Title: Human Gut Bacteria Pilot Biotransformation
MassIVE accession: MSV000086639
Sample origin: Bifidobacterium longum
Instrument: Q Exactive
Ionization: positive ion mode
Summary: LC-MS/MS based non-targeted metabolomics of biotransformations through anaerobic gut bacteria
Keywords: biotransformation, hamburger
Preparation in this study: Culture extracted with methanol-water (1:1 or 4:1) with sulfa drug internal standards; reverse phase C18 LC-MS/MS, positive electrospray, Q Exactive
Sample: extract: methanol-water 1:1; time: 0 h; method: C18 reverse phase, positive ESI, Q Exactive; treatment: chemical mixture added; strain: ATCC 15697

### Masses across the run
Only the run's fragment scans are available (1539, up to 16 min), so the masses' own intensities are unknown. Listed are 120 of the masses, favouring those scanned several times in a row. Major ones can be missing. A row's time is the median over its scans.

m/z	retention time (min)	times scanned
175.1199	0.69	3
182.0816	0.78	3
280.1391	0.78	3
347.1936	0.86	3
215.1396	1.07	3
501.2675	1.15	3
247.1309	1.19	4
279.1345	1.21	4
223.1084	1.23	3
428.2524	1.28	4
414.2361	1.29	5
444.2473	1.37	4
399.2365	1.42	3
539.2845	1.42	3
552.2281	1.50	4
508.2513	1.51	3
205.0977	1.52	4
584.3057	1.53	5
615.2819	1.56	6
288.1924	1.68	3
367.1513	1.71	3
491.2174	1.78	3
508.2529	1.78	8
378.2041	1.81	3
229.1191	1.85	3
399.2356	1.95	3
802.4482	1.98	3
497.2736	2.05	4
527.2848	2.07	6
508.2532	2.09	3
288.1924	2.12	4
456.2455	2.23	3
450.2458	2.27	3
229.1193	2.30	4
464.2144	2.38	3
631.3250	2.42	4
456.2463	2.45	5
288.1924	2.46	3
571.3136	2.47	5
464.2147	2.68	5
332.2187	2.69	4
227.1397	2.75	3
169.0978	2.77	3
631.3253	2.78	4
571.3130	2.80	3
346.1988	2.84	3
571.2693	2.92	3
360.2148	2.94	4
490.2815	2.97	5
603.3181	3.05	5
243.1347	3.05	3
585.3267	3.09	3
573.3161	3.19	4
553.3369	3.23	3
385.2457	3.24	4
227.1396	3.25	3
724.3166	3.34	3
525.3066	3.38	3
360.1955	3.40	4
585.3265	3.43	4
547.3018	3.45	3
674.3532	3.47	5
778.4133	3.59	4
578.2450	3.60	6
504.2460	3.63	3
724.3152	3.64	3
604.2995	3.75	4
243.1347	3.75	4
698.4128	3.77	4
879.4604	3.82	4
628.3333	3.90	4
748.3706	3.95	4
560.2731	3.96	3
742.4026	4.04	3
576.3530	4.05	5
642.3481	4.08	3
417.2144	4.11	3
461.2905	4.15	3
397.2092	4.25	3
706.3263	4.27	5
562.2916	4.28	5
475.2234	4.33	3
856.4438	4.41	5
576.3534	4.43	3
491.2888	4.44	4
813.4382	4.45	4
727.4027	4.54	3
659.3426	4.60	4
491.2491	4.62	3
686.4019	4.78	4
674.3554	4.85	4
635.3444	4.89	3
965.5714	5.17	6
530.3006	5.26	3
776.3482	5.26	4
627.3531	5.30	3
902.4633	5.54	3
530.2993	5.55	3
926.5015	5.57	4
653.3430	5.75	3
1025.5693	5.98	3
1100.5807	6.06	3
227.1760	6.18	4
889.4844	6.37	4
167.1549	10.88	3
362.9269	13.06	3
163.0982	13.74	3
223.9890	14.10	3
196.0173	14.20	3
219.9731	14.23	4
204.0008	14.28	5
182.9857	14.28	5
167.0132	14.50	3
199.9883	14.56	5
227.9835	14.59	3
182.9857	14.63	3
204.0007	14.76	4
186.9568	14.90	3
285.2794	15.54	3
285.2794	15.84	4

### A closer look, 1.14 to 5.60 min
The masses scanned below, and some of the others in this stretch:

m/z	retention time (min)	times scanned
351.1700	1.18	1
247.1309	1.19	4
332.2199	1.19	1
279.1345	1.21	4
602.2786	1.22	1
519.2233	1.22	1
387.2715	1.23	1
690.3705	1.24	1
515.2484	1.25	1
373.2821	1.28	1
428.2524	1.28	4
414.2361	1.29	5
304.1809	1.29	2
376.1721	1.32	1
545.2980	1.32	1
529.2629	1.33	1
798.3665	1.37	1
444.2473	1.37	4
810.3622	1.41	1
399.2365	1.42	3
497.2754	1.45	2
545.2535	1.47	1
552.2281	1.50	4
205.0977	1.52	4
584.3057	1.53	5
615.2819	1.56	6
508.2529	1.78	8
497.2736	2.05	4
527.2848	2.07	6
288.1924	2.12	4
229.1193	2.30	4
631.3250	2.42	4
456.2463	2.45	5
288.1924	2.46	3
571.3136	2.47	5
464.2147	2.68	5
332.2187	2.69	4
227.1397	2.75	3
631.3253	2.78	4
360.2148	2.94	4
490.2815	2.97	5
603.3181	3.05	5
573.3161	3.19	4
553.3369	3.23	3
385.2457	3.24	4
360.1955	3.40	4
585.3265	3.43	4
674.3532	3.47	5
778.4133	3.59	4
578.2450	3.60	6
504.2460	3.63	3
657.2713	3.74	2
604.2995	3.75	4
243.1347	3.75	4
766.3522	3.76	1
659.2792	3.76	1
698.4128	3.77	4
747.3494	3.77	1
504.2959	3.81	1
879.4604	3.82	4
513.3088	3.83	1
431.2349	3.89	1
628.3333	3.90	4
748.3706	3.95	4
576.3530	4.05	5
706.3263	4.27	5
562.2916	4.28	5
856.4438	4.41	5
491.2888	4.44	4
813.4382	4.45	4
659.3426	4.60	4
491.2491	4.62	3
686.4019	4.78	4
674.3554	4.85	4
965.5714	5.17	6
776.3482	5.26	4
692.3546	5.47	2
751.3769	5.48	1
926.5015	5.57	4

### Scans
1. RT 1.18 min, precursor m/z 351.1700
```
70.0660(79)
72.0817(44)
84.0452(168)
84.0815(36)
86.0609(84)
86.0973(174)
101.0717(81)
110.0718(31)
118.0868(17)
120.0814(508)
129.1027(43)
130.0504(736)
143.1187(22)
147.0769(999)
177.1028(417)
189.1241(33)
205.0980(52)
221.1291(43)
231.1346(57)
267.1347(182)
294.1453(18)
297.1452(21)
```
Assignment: Small ions: 147.0769 C5H11N2O3+, 130.0504 C5H8NO3+, 120.0814 C8H10N+, 101.0717 C4H9N2O+, 86.0973 C5H12N+, 86.0609 C4H8NO+, 84.0452 C4H6NO+. Often a marker: 120.0814 (phenylalanine immonium), 86.0973 (leucine or isoleucine immonium), 84.0452 (glutamate or glutamine fragment); isomers are possible.

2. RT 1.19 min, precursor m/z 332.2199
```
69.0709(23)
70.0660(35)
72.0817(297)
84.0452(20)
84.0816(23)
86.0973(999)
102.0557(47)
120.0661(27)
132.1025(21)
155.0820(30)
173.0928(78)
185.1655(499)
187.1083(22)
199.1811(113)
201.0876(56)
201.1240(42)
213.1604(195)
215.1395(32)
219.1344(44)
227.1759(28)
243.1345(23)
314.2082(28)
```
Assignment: C15H30N3O5+; most likely C15H29N3O5 as [M+H]+. No structure assigned. (p = 0.99). Class: Polypeptides.
Candidates for C15H29N3O5 [M+H]+, with the chance of each:
  Ile-Ile-Ser, CCC(C)C(N)C(=O)NC(C(=O)NC(CO)C(=O)O)C(C)CC: 0.09
  Ile-Leu-Ser, CCC(C)C(N)C(=O)NC(CC(C)C)C(=O)NC(CO)C(=O)O: 0.08
  Leu-Ile-Ser, CCC(C)C(NC(=O)C(N)CC(C)C)C(=O)NC(CO)C(=O)O: 0.07
  Leu-Leu-Ser, CC(C)CC(N)C(=O)NC(CC(C)C)C(=O)NC(CO)C(=O)O: 0.05
  none of these: 0.71
Fragment ions:
  72.0817 C4H10N+
  86.0973 C5H12N+
  102.0557 C4H8NO2+
  173.0928 C7H13N2O3+
  185.1655 C10H21N2O+
  199.1811 C11H23N2O+
  201.0876 C8H13N2O4+
  201.1240 C9H17N2O3+
  213.1604 C11H21N2O2+
  219.1344 C9H19N2O4+

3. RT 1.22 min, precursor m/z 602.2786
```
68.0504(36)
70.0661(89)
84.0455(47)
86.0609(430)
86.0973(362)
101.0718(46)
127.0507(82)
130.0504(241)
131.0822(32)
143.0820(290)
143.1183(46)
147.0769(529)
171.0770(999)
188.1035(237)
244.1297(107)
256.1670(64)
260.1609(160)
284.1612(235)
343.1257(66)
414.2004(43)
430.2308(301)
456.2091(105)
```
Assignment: Formula candidates: C23H44N3O15+ 0.10. Small ions: 171.0770 C7H11N2O3+, 147.0769 C5H11N2O3+, 143.0820 C6H11N2O2+, 130.0504 C5H8NO3+, 127.0507 C5H7N2O2+, 86.0973 C5H12N+, 86.0609 C4H8NO+. Often a marker: 86.0973 (leucine or isoleucine immonium); isomers are possible.

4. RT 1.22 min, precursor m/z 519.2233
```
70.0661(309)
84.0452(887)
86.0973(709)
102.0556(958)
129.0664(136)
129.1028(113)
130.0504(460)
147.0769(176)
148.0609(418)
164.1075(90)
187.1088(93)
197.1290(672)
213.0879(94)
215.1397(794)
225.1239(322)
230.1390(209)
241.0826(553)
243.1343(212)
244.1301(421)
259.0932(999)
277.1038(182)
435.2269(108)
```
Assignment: Small ions: 164.1075 C10H14NO+, 148.0609 C5H10NO4+, 147.0769 C5H11N2O3+, 130.0504 C5H8NO3+, 129.1028 C6H13N2O+, 129.0664 C5H9N2O2+, 102.0556 C4H8NO2+, 86.0973 C5H12N+, 84.0452 C4H6NO+. Often a marker: 86.0973 (leucine or isoleucine immonium), 84.0452 (glutamate or glutamine fragment); isomers are possible.

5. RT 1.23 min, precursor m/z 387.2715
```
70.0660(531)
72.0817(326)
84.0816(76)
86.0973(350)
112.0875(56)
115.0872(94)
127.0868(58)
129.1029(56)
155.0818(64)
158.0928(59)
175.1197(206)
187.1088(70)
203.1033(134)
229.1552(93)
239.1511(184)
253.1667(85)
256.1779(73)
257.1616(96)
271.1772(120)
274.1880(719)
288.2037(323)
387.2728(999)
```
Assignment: C17H35N6O4+; most likely C17H34N6O4 as [M+H]+. No structure assigned. (p = 0.98). Class: Polypeptides.
Candidates for C17H34N6O4 [M+H]+, with the chance of each:
  Val-Arg-Ile, CCC(C)C(NC(=O)C(CCCN=C(N)N)NC(=O)C(N)C(C)C)C(=O)O: 0.10
  Val-Arg-Leu, CC(C)CC(NC(=O)C(CCCN=C(N)N)NC(=O)C(N)C(C)C)C(=O)O: 0.09
  none of these: 0.81
Fragment ions:
  70.0660 C4H8N+
  72.0817 C4H10N+
  84.0816 C5H10N+
  86.0973 C5H12N+
  112.0875 C5H10N3+
  115.0872 C5H11N2O+
  127.0868 C6H11N2O+
  129.1029 C6H13N2O+
  155.0818 C7H11N2O2+
  158.0928 C6H12N3O2+
  175.1197 C6H15N4O2+
  187.1088 C8H15N2O3+
  203.1033 C8H15N2O4+
  229.1552 C11H21N2O3+
  239.1511 C11H19N4O2+
  253.1667 C12H21N4O2+
  256.1779 C11H22N5O2+
  257.1616 C11H21N4O3+
  271.1772 C12H23N4O3+
  274.1880 C11H24N5O3+
  288.2037 C12H26N5O3+
  387.2728 precursor

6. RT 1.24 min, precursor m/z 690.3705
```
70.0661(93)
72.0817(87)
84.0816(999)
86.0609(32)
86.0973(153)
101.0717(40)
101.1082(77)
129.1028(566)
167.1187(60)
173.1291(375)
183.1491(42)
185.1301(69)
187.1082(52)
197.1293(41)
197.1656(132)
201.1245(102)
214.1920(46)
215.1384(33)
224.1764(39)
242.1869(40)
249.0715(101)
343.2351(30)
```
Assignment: Ion formula probably C29H52N7O12+. (p = 0.69).
Fragment ions:
  70.0661 C4H8N+
  72.0817 C4H10N+
  84.0816 C5H10N+
  86.0973 C5H12N+
  101.1082 C5H13N2+
  129.1028 C6H13N2O+
  167.1187 C9H15N2O+
  173.1291 C8H17N2O2+
  183.1491 C10H19N2O+
  185.1301 C9H17N2O2+
  187.1082 C8H15N2O3+
  197.1293 C10H17N2O2+
  197.1656 C11H21N2O+
  201.1245 C9H17N2O3+
  214.1920 C11H24N3O+
  242.1869 C12H24N3O2+

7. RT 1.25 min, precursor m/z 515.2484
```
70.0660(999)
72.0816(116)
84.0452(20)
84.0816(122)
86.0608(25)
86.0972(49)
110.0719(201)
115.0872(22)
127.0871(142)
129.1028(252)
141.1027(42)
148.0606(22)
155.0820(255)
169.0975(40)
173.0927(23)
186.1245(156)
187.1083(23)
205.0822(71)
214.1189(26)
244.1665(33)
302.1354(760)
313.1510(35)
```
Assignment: C21H35N6O9+; most likely C21H34N6O9 as [M+H]+. No structure assigned. A better scan would help confirm this. (p = 0.79).
Candidates for C21H34N6O9 [M+H]+, with the chance of each:
  CC(C)C(NC(=O)C(N)CC(N)=O)C(=O)N1CCCC1C(=O)NCC(=O)NC(CCC(=O)O)C(=O)O (in silico): 0.15
  none of these: 0.85
Fragment ions:
  70.0660 C4H8N+
  72.0816 C4H10N+
  84.0816 C5H10N+
  86.0972 C5H12N+
  110.0719 C5H8N3+
  127.0871 C6H11N2O+
  129.1028 C6H13N2O+
  141.1027 C7H13N2O+
  155.0820 C7H11N2O2+
  169.0975 C8H13N2O2+
  186.1245 C8H16N3O2+
  205.0822 C7H13N2O5+
  302.1354 C12H20N3O6+

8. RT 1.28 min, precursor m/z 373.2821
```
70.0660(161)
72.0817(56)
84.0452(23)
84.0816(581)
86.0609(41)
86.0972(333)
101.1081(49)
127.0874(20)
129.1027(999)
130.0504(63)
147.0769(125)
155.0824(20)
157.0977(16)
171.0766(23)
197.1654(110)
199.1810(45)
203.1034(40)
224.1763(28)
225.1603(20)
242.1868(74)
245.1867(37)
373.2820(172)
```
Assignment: [M+H]+ of C18H36N4O4; a weak lead is Lys-Ile-Leu, CCC(C)C(NC(=O)C(N)CCCCN)C(=O)NC(CC(C)C)C(=O)O or something close to it. (p = 0.52). Class: Polypeptides.
Fragment ions:
  70.0660 C4H8N+
  72.0817 C4H10N+
  84.0816 C5H10N+
  86.0609 C4H8NO+
  86.0972 C5H12N+
  101.1081 C5H13N2+
  129.1027 C6H13N2O+
  130.0504 C5H8NO3+
  147.0769 C5H11N2O3+
  197.1654 C11H21N2O+
  199.1810 C11H23N2O+
  203.1034 C8H15N2O4+
  242.1868 C12H24N3O2+
  373.2820 precursor

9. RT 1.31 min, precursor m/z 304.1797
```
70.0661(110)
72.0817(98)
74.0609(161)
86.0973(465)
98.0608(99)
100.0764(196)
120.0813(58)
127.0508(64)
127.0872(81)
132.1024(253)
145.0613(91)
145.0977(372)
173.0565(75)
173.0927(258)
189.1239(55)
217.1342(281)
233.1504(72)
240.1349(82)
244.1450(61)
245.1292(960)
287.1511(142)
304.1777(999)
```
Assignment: Ion formula probably C15H22N5O2+. (p = 0.74).
Candidates for C15H21N5O2 [M+H]+, with the chance of each:
  N=C(N)NCCCC1NC(=O)C(Cc2ccccc2)NC1=O: 0.18
  none of these: 0.82
Fragment ions:
  70.0661 C4H8N+
  72.0817 C4H10N+
  74.0609 C3H8NO+
  86.0973 C5H12N+
  98.0608 C5H8NO+
  100.0764 C5H10NO+
  120.0813 C8H10N+
  127.0508 C5H7N2O2+
  127.0872 C6H11N2O+
  132.1024 C6H14NO2+
  145.0977 C6H13N2O2+
  217.1342 C13H17N2O+
  244.1450 C14H18N3O+
  245.1292 C14H17N2O2+
  287.1511 C15H19N4O2+
  304.1777 precursor

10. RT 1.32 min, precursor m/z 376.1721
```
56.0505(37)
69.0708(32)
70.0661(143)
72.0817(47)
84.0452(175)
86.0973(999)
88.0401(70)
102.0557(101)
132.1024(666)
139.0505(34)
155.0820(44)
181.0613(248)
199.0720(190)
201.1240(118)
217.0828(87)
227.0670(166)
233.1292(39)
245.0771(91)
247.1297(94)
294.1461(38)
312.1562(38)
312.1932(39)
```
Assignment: [M+H]+ of C15H25N3O8; a weak lead is Glu-Asp-Ile, CCC(C)C(NC(=O)C(CC(=O)O)NC(=O)C(N)CCC(=O)O)C(=O)O or something close to it. (p = 0.51). Class: Polypeptides.
Candidates for C15H25N3O8 [M+H]+, with the chance of each:
  Glu-Asp-Ile, CCC(C)C(NC(=O)C(CC(=O)O)NC(=O)C(N)CCC(=O)O)C(=O)O: 0.27
  Glu-Asp-Leu, CC(C)CC(NC(=O)C(CC(=O)O)NC(=O)C(N)CCC(=O)O)C(=O)O: 0.08
  none of these: 0.65
Fragment ions:
  70.0661 C4H8N+
  72.0817 C4H10N+
  84.0452 C4H6NO+
  86.0973 C5H12N+
  88.0401 C3H6NO2+
  102.0557 C4H8NO2+
  132.1024 C6H14NO2+
  155.0820 C7H11N2O2+
  181.0613 C8H9N2O3+
  199.0720 C8H11N2O4+
  201.1240 C9H17N2O3+
  217.0828 C8H13N2O5+
  227.0670 C9H11N2O5+
  245.0771 C9H13N2O6+
  247.1297 C10H19N2O5+

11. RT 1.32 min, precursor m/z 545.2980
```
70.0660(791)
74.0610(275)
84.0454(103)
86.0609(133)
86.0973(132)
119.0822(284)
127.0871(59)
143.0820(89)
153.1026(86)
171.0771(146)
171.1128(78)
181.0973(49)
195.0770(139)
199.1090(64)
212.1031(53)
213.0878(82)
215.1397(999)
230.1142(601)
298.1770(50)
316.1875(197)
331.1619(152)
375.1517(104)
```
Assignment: Small ions: 171.0771 C7H11N2O3+, 153.1026 C8H13N2O+, 143.0820 C6H11N2O2+, 127.0871 C6H11N2O+, 119.0822 C4H11N2O2+, 86.0973 C5H12N+, 86.0609 C4H8NO+.

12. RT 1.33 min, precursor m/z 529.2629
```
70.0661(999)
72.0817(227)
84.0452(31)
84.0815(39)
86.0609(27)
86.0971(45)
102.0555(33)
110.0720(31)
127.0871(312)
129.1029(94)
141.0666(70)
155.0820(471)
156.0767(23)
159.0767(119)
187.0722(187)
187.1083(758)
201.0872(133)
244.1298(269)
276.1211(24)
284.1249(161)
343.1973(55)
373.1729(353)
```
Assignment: C22H37N6O9+; most likely C22H36N6O9 as [M+H]+. No structure assigned. (p = 0.89).
Fragment ions:
  70.0661 C4H8N+
  72.0817 C4H10N+
  86.0971 C5H12N+
  127.0871 C6H11N2O+
  129.1029 C6H13N2O+
  141.0666 C6H9N2O2+
  155.0820 C7H11N2O2+
  159.0767 C6H11N2O3+
  187.0722 C7H11N2O4+
  187.1083 C8H15N2O3+
  201.0872 C8H13N2O4+
  244.1298 C10H18N3O4+
  284.1249 C12H18N3O5+
  343.1973 C14H31O9+
  373.1729 C15H25N4O7+

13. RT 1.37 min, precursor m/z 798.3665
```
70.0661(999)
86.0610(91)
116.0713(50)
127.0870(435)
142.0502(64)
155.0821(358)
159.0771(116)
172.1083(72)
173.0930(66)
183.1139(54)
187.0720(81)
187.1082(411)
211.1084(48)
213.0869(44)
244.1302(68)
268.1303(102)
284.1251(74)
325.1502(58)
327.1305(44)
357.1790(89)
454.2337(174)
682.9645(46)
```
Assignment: Ion formula probably C33H52N9O14+. (p = 0.67).
Fragment ions:
  70.0661 C4H8N+
  86.0610 C4H8NO+
  116.0713 C5H10NO2+
  127.0870 C6H11N2O+
  142.0502 C6H8NO3+
  155.0821 C7H11N2O2+
  159.0771 C6H11N2O3+
  172.1083 C7H14N3O2+
  173.0930 C7H13N2O3+
  183.1139 C9H15N2O2+
  187.0720 C7H11N2O4+
  187.1082 C8H15N2O3+
  211.1084 C10H15N2O3+
  244.1302 C10H18N3O4+
  268.1303 C12H18N3O4+
  284.1251 C12H18N3O5+
  325.1502 C13H25O9+
  454.2337 C21H28N9O3+

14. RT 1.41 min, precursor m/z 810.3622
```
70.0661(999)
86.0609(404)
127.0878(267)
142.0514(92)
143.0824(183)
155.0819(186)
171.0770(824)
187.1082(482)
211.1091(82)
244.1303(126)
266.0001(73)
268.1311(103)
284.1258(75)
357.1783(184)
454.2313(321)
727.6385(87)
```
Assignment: C34H52N9O14+; most likely C34H51N9O14 as [M+H]+. No structure assigned. (p = 0.88). Class: Polypeptides.
Fragment ions:
  70.0661 C4H8N+
  86.0609 C4H8NO+
  127.0878 C6H11N2O+
  142.0514 C6H8NO3+
  143.0824 C6H11N2O2+
  155.0819 C7H11N2O2+
  171.0770 C7H11N2O3+
  187.1082 C8H15N2O3+
  211.1091 C10H15N2O3+
  244.1303 C10H18N3O4+
  357.1783 C15H25N4O6+

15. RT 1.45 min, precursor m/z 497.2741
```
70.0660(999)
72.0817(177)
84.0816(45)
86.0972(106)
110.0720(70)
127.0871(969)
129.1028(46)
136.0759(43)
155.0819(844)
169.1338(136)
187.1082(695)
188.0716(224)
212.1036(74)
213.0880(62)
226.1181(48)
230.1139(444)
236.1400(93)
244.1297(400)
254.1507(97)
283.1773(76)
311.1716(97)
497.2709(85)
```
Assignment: [M+H]+ of C22H36N6O7; a weak lead is CC(NC(=O)C1CCCN1C(=O)CNC(=O)C(NC(=O)C1CCCN1C(=O)CN)C(C)C)C(=O)O or something close to it. (p = 0.67). Class: Polypeptides.
Fragment ions:
  70.0660 C4H8N+
  72.0817 C4H10N+
  84.0816 C5H10N+
  86.0972 C5H12N+
  110.0720 C5H8N3+
  127.0871 C6H11N2O+
  129.1028 C6H13N2O+
  136.0759 C8H10NO+
  155.0819 C7H11N2O2+
  169.1338 C9H17N2O+
  187.1082 C8H15N2O3+
  188.0716 C11H10NO2+
  212.1036 C9H14N3O3+
  213.0880 C9H13N2O4+
  230.1139 C9H16N3O4+
  236.1400 C12H18N3O2+
  244.1297 C10H18N3O4+
  254.1507 C12H20N3O3+
  283.1773 C13H23N4O3+
  311.1716 C14H23N4O4+
  497.2709 precursor

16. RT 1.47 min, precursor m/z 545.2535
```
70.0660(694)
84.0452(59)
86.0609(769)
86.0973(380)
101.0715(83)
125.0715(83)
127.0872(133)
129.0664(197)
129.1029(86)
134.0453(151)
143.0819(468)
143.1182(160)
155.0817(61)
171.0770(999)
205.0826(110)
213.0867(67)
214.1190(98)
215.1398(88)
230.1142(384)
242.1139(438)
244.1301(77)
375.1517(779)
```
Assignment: Small ions: 171.0770 C7H11N2O3+, 155.0817 C7H11N2O2+, 143.1182 C7H15N2O+, 143.0819 C6H11N2O2+, 129.1029 C6H13N2O+, 129.0664 C5H9N2O2+, 127.0872 C6H11N2O+, 125.0715 C6H9N2O+, 101.0715 C4H9N2O+, 86.0609 C4H8NO+, 84.0452 C4H6NO+.

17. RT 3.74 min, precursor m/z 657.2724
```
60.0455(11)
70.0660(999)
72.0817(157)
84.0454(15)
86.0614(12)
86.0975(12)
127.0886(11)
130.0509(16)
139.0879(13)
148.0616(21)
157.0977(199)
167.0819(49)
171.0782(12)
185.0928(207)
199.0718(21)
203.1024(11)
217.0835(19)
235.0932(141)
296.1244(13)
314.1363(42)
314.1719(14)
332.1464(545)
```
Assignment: Ion formula probably C27H41N6O13+. (p = 0.52).
Fragment ions:
  70.0660 C4H8N+
  72.0817 C4H10N+
  157.0977 C7H13N2O2+
  167.0819 C8H11N2O2+
  185.0928 C8H13N2O3+
  235.0932 C8H15N2O6+
  314.1363 C13H20N3O6+
  332.1464 C13H22N3O7+

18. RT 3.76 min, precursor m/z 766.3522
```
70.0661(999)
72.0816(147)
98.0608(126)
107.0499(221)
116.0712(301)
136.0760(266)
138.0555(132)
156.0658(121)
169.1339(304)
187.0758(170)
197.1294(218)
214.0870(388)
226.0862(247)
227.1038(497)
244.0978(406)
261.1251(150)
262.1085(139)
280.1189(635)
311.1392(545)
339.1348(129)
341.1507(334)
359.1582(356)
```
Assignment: C35H52N5O14+; most likely C35H51N5O14 as [M+H]+. No structure assigned. (p = 0.81).
Candidates for C35H51N5O14 [M+H]+, with the chance of each:
  CC(C)C(NC(=O)C1CCCN1C(=O)C(Cc1ccc(O)cc1)NCC(=O)C(O)C(O)C(O)CO)C(=O)NC(CCC(=O)O)C(=O)N1CCCC1C(=O)O (in silico): 0.19
  none of these: 0.81
Fragment ions:
  70.0661 C4H8N+
  72.0816 C4H10N+
  98.0608 C5H8NO+
  107.0499 C7H7O+
  116.0712 C5H10NO2+
  136.0760 C8H10NO+
  138.0555 C7H8NO2+
  156.0658 C7H10NO3+
  169.1339 C9H17N2O+
  187.0758 C12H11O2+
  197.1294 C10H17N2O2+
  214.0870 C13H12NO2+
  227.1038 C10H15N2O4+
  244.0978 C14H14NO3+
  261.1251 C14H17N2O3+
  262.1085 C14H16NO4+
  280.1189 C14H18NO5+
  339.1348 C19H19N2O4+
  341.1507 C19H21N2O4+
  359.1582 C14H23N4O7+

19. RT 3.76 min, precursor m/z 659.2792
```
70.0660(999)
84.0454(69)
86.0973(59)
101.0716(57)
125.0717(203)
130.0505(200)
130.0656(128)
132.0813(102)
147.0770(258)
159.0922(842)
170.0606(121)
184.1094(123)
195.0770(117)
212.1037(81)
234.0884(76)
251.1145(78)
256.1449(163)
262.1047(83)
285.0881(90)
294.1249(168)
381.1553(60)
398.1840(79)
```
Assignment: [M+H]+ of C29H38N8O10; probably NC(=O)CCC(NC(=O)C(CC(=O)O)NC(=O)C(Cc1c[nH]c2ccccc12)NC(=O)C1CCCN1C(=O)C(N)CC(N)=O)C(=O)O or a near isomer. (p = 0.75). Class: Polypeptides.
Fragment ions:
  70.0660 C4H8N+
  84.0454 C4H6NO+
  86.0973 C5H12N+
  101.0716 C4H9N2O+
  125.0717 C6H9N2O+
  130.0505 C5H8NO3+
  130.0656 C9H8N+
  132.0813 C9H10N+
  147.0770 C5H11N2O3+
  159.0922 C10H11N2+
  170.0606 C11H8NO+
  184.1094 C8H14N3O2+
  195.0770 C9H11N2O3+
  212.1037 C9H14N3O3+
  234.0884 C11H12N3O3+
  251.1145 C11H15N4O3+
  256.1449 C15H18N3O+
  285.0881 C15H13N2O4+
  294.1249 C17H16N3O2+
  381.1553 C19H25O8+
  398.1840 C20H24N5O4+

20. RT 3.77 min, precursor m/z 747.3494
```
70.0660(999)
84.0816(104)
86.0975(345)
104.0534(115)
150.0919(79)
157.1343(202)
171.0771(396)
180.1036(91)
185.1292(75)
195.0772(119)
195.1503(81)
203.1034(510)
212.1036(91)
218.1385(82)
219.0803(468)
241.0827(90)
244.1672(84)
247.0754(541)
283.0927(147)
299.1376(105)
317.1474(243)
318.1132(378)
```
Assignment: Small ions: 171.0771 C7H11N2O3+, 157.1343 C8H17N2O+, 150.0919 C9H12NO+, 84.0816 C5H10N+.

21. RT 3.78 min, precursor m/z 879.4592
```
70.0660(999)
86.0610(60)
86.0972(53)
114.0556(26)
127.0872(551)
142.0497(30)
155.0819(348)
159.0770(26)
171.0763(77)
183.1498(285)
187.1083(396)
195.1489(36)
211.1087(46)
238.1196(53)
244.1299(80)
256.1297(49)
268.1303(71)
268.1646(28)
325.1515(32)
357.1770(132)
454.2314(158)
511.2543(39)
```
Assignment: Ion formula probably C39H63N10O13+. (p = 0.66).
Fragment ions:
  70.0660 C4H8N+
  86.0610 C4H8NO+
  86.0972 C5H12N+
  127.0872 C6H11N2O+
  155.0819 C7H11N2O2+
  171.0763 C7H11N2O3+
  183.1498 C10H19N2O+
  187.1083 C8H15N2O3+
  211.1087 C10H15N2O3+
  238.1196 C11H16N3O3+
  244.1299 C10H18N3O4+
  256.1297 C11H18N3O4+
  268.1303 C12H18N3O4+
  357.1770 C14H29O10+

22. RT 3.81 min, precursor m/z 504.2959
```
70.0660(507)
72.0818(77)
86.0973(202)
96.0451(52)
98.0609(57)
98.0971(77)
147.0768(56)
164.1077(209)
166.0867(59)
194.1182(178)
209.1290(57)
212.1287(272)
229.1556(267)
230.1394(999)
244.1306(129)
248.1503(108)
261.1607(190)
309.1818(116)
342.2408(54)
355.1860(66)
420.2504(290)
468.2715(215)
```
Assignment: Small ions: 164.1077 C10H14NO+, 147.0768 C5H11N2O3+, 98.0971 C6H12N+, 98.0609 C5H8NO+, 96.0451 C5H6NO+.

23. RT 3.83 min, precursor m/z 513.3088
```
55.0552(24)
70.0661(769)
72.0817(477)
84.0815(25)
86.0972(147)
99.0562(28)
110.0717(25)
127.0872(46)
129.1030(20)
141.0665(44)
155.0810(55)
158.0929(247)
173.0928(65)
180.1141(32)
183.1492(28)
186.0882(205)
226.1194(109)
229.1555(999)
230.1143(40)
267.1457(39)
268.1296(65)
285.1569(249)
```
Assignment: Small ions: 173.0928 C7H13N2O3+, 158.0929 C6H12N3O2+, 86.0972 C5H12N+.

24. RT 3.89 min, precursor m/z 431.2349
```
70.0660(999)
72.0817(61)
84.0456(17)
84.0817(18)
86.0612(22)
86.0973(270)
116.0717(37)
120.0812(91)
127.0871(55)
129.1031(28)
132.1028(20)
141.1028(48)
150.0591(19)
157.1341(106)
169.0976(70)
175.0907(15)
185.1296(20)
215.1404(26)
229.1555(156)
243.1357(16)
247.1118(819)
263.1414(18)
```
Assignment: C19H35N4O5S+; most likely C19H34N4O5S as [M+H]+. No structure assigned. (p = 0.98). Class: Polypeptides.
Candidates for C19H34N4O5S [M+H]+, with the chance of each:
  CCC(C)C(NC(=O)C(C)N)C(=O)N1CCCC1C(=O)NC(CCSC)C(=O)O: 0.26
  CSCCC(NC(=O)C1CCCN1C(=O)C(CC(C)C)NC(=O)C(C)N)C(=O)O: 0.16
  none of these: 0.58
Fragment ions:
  70.0660 C4H8N+
  72.0817 C4H10N+
  86.0973 C5H12N+
  120.0812 C8H10N+
  127.0871 C6H11N2O+
  141.1028 C7H13N2O+
  157.1341 C8H17N2O+
  169.0976 C8H13N2O2+
  229.1555 C11H21N2O3+
  247.1118 C10H19N2O3S+

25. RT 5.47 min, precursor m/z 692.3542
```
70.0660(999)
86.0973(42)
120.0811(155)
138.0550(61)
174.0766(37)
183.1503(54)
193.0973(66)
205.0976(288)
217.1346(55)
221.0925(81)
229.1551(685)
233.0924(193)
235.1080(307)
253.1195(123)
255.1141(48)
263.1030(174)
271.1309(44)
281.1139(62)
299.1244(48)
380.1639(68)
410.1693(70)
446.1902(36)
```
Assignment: C33H50N5O11+; most likely C33H49N5O11 as [M+H]+. No structure assigned. A better scan would help confirm this. (p = 0.71).
Fragment ions:
  70.0660 C4H8N+
  86.0973 C5H12N+
  120.0811 C8H10N+
  138.0550 C7H8NO2+
  183.1503 C10H19N2O+
  193.0973 C10H13N2O2+
  205.0976 C11H13N2O2+
  217.1346 C13H17N2O+
  221.0925 C11H13N2O3+
  229.1551 C11H21N2O3+
  233.0924 C12H13N2O3+
  235.1080 C12H15N2O3+
  253.1195 C12H17N2O4+
  255.1141 C15H15N2O2+
  263.1030 C13H15N2O4+
  271.1309 C12H19N2O5+
  281.1139 C13H17N2O5+
  299.1244 C13H19N2O6+
  380.1639 C9H26N5O11+
  410.1693 C17H24N5O7+

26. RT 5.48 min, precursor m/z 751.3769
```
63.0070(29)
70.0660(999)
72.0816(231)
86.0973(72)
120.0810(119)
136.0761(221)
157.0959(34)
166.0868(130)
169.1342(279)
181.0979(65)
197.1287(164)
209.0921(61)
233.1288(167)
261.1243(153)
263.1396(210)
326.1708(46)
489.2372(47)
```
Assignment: Small ions: 169.1342 C9H17N2O+, 136.0761 C8H10NO+, 120.0810 C8H10N+, 86.0973 C5H12N+. Often a marker: 136.0761 (tyrosine immonium); isomers are possible.

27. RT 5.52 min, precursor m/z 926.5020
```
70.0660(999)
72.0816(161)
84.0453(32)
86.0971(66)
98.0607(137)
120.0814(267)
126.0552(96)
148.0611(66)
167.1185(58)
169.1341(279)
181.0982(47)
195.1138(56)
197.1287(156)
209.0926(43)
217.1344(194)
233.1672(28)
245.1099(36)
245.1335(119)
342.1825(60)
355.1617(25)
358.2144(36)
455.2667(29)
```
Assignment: [M+H]+ of C45H67N9O12; a weak lead is CCC(C)C(NC(=O)C(Cc1ccccc1)NC(=O)C1CCCN1C(=O)C1CCCN1C(=O)C(N)C(C)C)C(=O)NC(CCC(N)=O)C(=O)N1CCCC1C(=O)NC(CCC(=O)O)C(=O)O or something close to it. (p = 0.52).
Candidates for C45H67N9O12 [M+H]+, with the chance of each:
  CCC(C)C(NC(=O)C(Cc1ccccc1)NC(=O)C1CCCN1C(=O)C1CCCN1C(=O)C(N)C(C)C)C(=O)NC(CCC(N)=O)C(=O)N1CCCC1C(=O)NC(CCC(=O)O)C(=O)O: 0.15
  CC(C)CC(NC(=O)C(Cc1ccccc1)NC(=O)C1CCCN1C(=O)C1CCCN1C(=O)C(N)C(C)C)C(=O)NC(CCC(N)=O)C(=O)N1CCCC1C(=O)NC(CCC(=O)O)C(=O)O (in silico): 0.04
  none of these: 0.81
Fragment ions:
  70.0660 C4H8N+
  72.0816 C4H10N+
  86.0971 C5H12N+
  98.0607 C5H8NO+
  120.0814 C8H10N+
  126.0552 C6H8NO2+
  148.0611 C5H10NO4+
  167.1185 C9H15N2O+
  169.1341 C9H17N2O+
  181.0982 C9H13N2O2+
  195.1138 C10H15N2O2+
  197.1287 C10H17N2O2+
  209.0926 C10H13N2O3+
  217.1344 C13H17N2O+
  342.1825 C19H24N3O3+

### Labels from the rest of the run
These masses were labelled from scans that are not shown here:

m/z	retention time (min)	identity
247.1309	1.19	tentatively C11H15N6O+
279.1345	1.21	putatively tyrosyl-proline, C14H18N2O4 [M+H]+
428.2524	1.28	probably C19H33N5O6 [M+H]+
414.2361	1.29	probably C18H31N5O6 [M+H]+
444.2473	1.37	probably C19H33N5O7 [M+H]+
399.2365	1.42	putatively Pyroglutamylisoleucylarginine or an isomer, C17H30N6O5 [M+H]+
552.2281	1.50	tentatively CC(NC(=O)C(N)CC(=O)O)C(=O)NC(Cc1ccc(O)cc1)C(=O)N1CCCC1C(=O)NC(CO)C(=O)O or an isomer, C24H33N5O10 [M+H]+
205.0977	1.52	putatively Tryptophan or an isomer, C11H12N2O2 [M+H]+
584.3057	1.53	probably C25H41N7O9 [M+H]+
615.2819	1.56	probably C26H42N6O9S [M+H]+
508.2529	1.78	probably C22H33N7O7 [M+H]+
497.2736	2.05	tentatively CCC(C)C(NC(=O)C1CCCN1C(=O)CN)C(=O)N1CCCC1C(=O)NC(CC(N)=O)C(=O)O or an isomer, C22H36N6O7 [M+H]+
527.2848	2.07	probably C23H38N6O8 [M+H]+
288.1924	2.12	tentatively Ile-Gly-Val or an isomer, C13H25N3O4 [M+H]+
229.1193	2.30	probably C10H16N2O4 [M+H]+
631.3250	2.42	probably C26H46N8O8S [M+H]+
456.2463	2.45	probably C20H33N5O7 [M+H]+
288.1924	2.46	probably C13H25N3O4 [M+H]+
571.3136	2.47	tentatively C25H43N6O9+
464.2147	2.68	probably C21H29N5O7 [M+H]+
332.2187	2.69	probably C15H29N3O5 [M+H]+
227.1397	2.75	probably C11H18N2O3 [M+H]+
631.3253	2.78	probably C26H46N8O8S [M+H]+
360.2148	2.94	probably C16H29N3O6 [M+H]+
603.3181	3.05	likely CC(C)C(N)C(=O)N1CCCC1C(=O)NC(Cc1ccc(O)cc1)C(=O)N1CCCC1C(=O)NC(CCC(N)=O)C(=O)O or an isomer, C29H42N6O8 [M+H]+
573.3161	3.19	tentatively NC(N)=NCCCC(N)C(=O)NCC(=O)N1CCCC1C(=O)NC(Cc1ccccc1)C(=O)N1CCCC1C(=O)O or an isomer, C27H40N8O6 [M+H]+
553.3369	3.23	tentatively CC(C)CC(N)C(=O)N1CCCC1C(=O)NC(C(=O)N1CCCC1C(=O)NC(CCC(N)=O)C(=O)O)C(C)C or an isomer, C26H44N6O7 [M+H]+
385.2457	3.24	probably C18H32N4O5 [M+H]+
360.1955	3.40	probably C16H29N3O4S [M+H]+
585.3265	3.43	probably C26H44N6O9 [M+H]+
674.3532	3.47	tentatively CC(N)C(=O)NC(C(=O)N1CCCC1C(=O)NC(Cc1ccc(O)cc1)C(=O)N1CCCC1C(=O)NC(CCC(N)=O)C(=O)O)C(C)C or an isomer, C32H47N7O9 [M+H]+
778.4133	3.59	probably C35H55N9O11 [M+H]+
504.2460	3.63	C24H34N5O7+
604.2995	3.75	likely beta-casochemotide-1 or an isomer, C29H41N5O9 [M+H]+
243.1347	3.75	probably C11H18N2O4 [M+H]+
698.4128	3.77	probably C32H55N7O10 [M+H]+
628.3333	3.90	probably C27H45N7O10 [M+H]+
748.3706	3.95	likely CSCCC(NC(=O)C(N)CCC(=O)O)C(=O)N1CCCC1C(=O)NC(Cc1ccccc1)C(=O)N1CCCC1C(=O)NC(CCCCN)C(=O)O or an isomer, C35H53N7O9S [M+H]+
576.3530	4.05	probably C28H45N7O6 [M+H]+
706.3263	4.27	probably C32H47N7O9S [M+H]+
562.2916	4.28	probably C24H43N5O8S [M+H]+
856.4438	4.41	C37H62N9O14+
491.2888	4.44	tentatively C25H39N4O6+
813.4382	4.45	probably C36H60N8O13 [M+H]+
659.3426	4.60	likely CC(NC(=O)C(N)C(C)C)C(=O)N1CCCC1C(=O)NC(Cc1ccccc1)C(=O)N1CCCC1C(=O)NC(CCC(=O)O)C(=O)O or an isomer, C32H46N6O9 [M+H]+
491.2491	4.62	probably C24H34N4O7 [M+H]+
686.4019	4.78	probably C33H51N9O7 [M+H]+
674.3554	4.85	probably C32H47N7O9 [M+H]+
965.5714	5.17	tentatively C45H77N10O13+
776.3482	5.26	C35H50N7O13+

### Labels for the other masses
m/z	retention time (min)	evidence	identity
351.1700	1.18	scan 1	not assigned
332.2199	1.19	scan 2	probably C15H29N3O5 [M+H]+
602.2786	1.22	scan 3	not assigned
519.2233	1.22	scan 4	not assigned
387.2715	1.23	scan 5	probably C17H34N6O4 [M+H]+
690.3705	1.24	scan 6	tentatively C29H52N7O12+
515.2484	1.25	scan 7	probably C21H34N6O9 [M+H]+
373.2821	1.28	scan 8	tentatively Lys-Ile-Leu or an isomer, C18H36N4O4 [M+H]+
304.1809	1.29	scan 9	tentatively C15H22N5O2+
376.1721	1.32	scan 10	tentatively Glu-Asp-Ile or an isomer, C15H25N3O8 [M+H]+
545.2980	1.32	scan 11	not assigned
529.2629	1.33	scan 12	probably C22H36N6O9 [M+H]+
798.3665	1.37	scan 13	tentatively C33H52N9O14+
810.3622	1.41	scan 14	probably C34H51N9O14 [M+H]+
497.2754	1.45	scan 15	tentatively CC(NC(=O)C1CCCN1C(=O)CNC(=O)C(NC(=O)C1CCCN1C(=O)CN)C(C)C)C(=O)O or an isomer, C22H36N6O7 [M+H]+
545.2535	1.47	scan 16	not assigned
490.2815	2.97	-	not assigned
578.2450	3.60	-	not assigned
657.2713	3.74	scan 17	tentatively C27H41N6O13+
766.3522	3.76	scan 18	probably C35H51N5O14 [M+H]+
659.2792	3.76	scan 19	likely NC(=O)CCC(NC(=O)C(CC(=O)O)NC(=O)C(Cc1c[nH]c2ccccc12)NC(=O)C1CCCN1C(=O)C(N)CC(N)=O)C(=O)O or an isomer, C29H38N8O10 [M+H]+
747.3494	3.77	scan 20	not assigned
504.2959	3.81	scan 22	not assigned
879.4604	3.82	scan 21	tentatively C39H63N10O13+
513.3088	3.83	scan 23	not assigned
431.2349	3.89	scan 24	probably C19H34N4O5S [M+H]+
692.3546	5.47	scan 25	probably C33H49N5O11 [M+H]+
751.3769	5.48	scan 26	not assigned
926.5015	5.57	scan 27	tentatively CCC(C)C(NC(=O)C(Cc1ccccc1)NC(=O)C1CCCN1C(=O)C1CCCN1C(=O)C(N)C(C)C)C(=O)NC(CCC(N)=O)C(=O)N1CCCC1C(=O)NC(CCC(=O)O)C(=O)O or an isomer, C45H67N9O12 [M+H]+